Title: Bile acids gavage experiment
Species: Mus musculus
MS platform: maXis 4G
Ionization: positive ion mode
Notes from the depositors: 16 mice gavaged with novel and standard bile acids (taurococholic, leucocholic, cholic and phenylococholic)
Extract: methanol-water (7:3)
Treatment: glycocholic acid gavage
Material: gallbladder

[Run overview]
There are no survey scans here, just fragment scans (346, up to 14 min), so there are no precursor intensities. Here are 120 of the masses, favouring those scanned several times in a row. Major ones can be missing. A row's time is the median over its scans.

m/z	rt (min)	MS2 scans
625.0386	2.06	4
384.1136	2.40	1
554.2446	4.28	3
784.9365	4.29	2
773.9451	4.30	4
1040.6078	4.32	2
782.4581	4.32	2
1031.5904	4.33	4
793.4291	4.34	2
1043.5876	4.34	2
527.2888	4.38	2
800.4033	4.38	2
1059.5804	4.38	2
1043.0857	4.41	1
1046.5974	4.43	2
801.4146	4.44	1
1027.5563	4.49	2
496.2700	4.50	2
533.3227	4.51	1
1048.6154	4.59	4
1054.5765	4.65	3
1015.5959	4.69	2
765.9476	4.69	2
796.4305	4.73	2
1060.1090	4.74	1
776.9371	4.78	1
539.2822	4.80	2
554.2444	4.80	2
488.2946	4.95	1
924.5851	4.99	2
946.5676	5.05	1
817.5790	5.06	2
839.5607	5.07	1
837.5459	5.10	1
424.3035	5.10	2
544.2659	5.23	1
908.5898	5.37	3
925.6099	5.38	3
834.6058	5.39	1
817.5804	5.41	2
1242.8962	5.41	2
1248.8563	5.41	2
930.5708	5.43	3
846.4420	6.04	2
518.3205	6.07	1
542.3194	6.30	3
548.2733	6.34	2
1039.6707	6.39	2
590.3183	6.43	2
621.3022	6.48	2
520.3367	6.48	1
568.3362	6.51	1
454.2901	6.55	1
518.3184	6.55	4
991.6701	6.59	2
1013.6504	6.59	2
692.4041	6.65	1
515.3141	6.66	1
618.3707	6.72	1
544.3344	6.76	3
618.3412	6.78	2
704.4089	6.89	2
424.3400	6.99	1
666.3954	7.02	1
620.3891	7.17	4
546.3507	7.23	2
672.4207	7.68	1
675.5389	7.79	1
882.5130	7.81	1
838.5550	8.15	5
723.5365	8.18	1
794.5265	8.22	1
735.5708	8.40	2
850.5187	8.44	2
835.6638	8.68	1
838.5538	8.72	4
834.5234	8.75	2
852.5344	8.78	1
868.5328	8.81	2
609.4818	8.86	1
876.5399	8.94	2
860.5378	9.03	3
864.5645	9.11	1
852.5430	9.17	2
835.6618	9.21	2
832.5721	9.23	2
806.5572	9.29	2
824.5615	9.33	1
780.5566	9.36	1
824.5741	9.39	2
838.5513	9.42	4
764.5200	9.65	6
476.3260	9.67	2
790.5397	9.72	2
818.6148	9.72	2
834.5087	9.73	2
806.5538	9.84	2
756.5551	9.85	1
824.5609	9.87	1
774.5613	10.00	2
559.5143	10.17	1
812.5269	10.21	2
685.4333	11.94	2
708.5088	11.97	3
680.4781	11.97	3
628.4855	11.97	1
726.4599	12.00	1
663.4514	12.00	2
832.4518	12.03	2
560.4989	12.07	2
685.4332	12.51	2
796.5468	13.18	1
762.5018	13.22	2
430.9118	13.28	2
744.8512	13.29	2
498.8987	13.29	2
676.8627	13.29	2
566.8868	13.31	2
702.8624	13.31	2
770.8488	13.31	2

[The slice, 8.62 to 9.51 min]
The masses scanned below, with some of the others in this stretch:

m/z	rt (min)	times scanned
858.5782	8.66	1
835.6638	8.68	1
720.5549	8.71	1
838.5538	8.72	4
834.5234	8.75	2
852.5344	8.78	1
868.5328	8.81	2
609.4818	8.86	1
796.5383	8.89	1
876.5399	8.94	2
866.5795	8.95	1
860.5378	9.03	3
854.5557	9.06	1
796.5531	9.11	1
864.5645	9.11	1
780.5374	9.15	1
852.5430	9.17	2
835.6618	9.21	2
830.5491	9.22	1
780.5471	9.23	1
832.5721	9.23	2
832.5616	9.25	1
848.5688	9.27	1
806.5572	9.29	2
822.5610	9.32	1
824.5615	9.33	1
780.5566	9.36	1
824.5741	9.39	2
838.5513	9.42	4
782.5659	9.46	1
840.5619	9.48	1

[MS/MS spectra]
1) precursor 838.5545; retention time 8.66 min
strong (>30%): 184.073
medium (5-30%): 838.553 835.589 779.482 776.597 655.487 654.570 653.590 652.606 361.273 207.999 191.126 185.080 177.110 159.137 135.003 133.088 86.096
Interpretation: Assigned ions: 655.487 C41H68O4P+, 653.590 C44H77O3+, 159.137 C9H19O2+, 86.096 C5H12N+. Ion formula probably C46H81NO10P+. Confidence 0.86. Class: Glycerophospholipids.

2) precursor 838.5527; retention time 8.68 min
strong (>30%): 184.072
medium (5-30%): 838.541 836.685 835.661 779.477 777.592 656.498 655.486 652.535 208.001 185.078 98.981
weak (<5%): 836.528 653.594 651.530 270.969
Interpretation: Fragments: 655.486 C41H68O4P+, 208.001 C5H7NO6P+. Ion formula probably C46H81NO10P+. Confidence 0.85. Class: Glycerophospholipids.

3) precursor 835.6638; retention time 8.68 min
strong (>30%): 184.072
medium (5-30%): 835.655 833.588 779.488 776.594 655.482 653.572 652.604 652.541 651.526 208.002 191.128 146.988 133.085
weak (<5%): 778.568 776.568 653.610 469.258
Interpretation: Fragment formulas: 651.526 C38H72N2O4P+, 208.002 C5H7NO6P+. Ion formula probably C49H92N2O6P+.

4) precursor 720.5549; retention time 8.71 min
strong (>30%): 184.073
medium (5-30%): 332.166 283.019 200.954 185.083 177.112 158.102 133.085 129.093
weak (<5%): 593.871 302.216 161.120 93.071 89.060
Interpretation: Ion C39H79NO8P+, likely [M+H]+ of C39H78NO8P; structure open. Confidence 0.84. Class: Glycerophospholipids. A better scan would help confirm this.

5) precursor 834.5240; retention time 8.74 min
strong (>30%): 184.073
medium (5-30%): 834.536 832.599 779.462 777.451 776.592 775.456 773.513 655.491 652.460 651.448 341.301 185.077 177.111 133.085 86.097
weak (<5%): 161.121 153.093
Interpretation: Neutral losses: C3H9N to 775.456. Fragments: 775.456 C43H68O10P+, 773.513 C45H74O8P+, 86.097 C5H12N+. [M+H]+ of C46H76NO10P; a weak lead is CCC=CC(O)CC=CC=CCC=CCC=CCCCC(=O)OC(COC(=O)CCCCCCCCc1oc(CCC)c(C)c1C)COP(=O)([O-])OCC[N+](C)(C)C or something close to it. Confidence 0.50. Class: Glycerophospholipids.

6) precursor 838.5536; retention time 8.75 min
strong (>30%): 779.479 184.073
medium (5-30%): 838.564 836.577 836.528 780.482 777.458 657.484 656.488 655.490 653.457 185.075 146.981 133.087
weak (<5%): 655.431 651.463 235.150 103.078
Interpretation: Ion C46H81NO10P+, likely [M+H]+ of C46H80NO10P; structure open. Confidence 0.77. Class: Glycerophospholipids.

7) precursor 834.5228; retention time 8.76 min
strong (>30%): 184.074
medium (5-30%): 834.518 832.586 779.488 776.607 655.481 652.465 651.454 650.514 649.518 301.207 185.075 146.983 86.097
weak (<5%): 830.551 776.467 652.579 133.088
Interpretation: Assigned product ions: 779.488 C43H72O10P+, 651.454 C41H64O4P+. Tentatively the lipid PC 38:8;O2 (C46H76NO10P, [M+H]+). Confidence 0.61.

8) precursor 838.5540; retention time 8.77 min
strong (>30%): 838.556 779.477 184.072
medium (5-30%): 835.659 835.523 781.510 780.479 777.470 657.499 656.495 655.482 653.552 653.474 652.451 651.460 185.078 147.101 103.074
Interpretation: Ion C46H81NO10P+, likely [M+H]+ of C46H80NO10P; structure open. A better scan would help confirm this. Confidence 0.72.

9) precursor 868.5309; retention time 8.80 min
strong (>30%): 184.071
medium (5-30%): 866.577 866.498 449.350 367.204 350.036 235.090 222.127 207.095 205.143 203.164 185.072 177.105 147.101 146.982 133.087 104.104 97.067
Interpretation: Ion formula probably C46H79NO12P+.

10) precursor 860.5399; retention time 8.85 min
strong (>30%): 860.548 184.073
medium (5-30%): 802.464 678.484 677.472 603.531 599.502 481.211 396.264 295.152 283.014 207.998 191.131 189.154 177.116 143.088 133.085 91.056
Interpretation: Ion formula probably C48H79NO10P+. A better scan would help confirm this. Confidence 0.72.

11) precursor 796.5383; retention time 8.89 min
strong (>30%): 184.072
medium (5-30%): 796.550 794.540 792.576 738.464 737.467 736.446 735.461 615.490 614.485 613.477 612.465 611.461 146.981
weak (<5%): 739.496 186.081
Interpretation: Neutral losses: C3H9N to 737.467. Fragments: 613.477 C39H66O3P+, 611.461 C39H64O3P+. Ion formula probably C42H80NNaO9P+. Confidence 0.64.

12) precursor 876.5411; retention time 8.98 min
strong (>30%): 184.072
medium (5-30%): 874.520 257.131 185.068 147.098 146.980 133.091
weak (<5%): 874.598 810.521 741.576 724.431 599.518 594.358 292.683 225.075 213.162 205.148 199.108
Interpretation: Ion formula probably C50H80NNaO8P+. Another ion of the same compound would help confirm this. Confidence 0.53.

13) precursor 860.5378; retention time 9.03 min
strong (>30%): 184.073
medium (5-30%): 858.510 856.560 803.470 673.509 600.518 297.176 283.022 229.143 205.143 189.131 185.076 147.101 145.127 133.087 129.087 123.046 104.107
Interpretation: Assigned ions: 283.022 C8H12O9P+, 229.143 C12H21O4+, 147.101 C7H15O3+, 104.107 C5H14NO+. Ion formula probably C48H79NO10P+. Confidence 0.76. Class: Glycerophospholipids.

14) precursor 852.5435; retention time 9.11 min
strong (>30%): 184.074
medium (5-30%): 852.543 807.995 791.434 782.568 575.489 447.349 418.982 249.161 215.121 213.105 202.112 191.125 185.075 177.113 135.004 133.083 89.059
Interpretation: Ion formula probably C48H80NNaO8P+. Another ion of the same compound would help confirm this. Confidence 0.56.

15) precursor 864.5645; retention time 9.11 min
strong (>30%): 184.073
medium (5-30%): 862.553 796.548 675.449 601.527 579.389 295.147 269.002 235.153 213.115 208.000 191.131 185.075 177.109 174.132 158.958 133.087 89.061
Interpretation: Ion formula probably C46H84NNaO10P+. Another ion of the same compound would help confirm this. Confidence 0.58.

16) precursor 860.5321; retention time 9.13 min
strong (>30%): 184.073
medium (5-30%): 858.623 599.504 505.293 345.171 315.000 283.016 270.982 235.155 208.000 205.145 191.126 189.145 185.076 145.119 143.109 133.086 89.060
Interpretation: Fragments with one fitting formula: 133.086 C6H13O3+, 89.060 C4H9O2+.

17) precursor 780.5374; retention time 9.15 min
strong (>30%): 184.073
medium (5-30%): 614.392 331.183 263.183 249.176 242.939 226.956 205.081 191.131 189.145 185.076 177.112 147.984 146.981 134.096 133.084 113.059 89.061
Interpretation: Fragments with one fitting formula: 134.096 C9H12N+, 89.061 C4H9O2+.

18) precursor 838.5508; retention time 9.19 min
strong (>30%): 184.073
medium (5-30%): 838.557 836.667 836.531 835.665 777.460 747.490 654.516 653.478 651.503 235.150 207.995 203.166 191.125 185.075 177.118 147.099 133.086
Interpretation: Tentatively the lipid PC 38:6;O2 (C46H80NO10P, [M+H]+). A better scan would help confirm this. Confidence 0.53.

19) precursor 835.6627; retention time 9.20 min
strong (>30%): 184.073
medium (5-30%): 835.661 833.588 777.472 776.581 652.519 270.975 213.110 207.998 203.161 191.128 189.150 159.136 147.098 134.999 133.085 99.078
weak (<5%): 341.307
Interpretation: Ion C49H92N2O6P+, likely [M+H]+ of C49H91N2O6P; structure open. Confidence 0.76. Class: Sphingolipids.

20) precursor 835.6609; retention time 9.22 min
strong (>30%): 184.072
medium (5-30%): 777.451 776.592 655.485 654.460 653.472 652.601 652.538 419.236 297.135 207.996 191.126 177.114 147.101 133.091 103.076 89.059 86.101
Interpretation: Neutral losses: C3H9N to 776.592. Ion formula probably C49H92N2O6P+. A better scan would help confirm this.

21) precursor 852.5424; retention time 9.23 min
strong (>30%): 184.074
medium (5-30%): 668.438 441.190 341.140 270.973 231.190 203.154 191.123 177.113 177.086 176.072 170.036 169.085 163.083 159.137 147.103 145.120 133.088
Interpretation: Ion formula probably C48H80NNaO8P+. Another ion of the same compound would help confirm this. Confidence 0.64.

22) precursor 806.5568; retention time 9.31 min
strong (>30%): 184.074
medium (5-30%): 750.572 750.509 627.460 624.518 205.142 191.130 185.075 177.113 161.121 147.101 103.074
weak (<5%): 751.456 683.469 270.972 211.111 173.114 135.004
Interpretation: Tentatively the lipid PC 38:7 (C46H78NO8P, [M+H]+). The selected precursor is its M+2 isotope peak. Confidence 0.54.

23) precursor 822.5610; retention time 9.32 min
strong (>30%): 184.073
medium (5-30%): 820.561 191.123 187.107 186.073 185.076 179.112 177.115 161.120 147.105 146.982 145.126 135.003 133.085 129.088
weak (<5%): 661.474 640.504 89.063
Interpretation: Ion C46H81NO9P+, likely [M+H]+ of C46H80NO9P; structure open. Confidence 0.76. Class: Glycerophospholipids.

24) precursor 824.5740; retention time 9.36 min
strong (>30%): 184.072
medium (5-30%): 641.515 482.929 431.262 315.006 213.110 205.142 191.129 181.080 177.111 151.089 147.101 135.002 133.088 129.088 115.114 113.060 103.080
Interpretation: Assigned product ions: 191.129 C9H19O4+, 147.101 C7H15O3+, 113.060 C6H9O2+. Ion formula probably C46H83NO9P+.

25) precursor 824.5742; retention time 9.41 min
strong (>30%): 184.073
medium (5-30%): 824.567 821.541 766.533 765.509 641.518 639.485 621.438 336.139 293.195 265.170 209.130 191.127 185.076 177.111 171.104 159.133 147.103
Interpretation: Neutral losses: C3H9N to 765.509. Assigned ions: 765.509 C43H74O9P+, 191.127 C9H19O4+. Ion C46H83NO9P+, likely [M+H]+ of C46H82NO9P; structure open. Confidence 0.76. Class: Glycerophospholipids.

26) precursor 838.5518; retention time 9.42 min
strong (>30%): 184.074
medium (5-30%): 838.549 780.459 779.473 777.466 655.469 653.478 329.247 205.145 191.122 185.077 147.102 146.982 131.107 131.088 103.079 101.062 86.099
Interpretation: Assigned product ions: 655.469 C37H68O7P+, 329.247 C22H33O2+, 147.102 C7H15O3+, 131.107 C7H15O2+. Tentatively the lipid PC 38:6;O2 (C46H80NO10P, [M+H]+). Confidence 0.59.

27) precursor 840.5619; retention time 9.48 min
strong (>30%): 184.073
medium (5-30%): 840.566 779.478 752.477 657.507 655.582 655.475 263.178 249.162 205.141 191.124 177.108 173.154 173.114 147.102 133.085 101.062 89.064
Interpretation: Ion formula probably C46H81NO10P+. The selected precursor is its M+2 isotope peak. Confidence 0.70.

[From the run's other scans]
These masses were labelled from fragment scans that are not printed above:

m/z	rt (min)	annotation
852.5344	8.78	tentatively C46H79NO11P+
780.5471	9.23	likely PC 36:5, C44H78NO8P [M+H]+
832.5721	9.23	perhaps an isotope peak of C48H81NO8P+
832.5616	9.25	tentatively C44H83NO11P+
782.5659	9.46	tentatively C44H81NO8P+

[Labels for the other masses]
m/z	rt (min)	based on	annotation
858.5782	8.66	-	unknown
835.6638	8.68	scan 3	tentatively C49H92N2O6P+
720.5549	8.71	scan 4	probably C39H78NO8P [M+H]+
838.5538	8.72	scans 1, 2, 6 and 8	probably C46H80NO10P [M+H]+
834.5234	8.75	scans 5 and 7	tentatively CCC=CC(O)CC=CC=CCC=CCC=CCCCC(=O)OC(COC(=O)CCCCCCCCc1oc(CCC)c(C)c1C)COP(=O)([O-])OCC[N+](C)(C)C or an isomer, C46H76NO10P [M+H]+
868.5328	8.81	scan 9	tentatively C46H79NO12P+
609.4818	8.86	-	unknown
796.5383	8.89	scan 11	tentatively C42H80NNaO9P+
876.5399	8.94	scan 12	tentatively C50H80NNaO8P+
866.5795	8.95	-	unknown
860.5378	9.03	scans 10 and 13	tentatively C48H79NO10P+
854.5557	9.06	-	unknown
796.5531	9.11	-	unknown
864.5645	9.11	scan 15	tentatively C46H84NNaO10P+
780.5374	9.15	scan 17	unknown
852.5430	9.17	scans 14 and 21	tentatively C48H80NNaO8P+
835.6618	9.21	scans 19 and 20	probably C49H91N2O6P [M+H]+
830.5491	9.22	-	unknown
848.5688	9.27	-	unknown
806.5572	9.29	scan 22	perhaps an isotope peak of C46H79NO8P+
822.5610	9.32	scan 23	probably C46H80NO9P [M+H]+
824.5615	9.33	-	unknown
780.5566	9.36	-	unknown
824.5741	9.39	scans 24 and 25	probably C46H82NO9P [M+H]+
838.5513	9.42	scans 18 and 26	tentatively PC 38:6;O2, C46H80NO10P [M+H]+
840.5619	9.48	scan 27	perhaps an isotope peak of C46H81NO10P+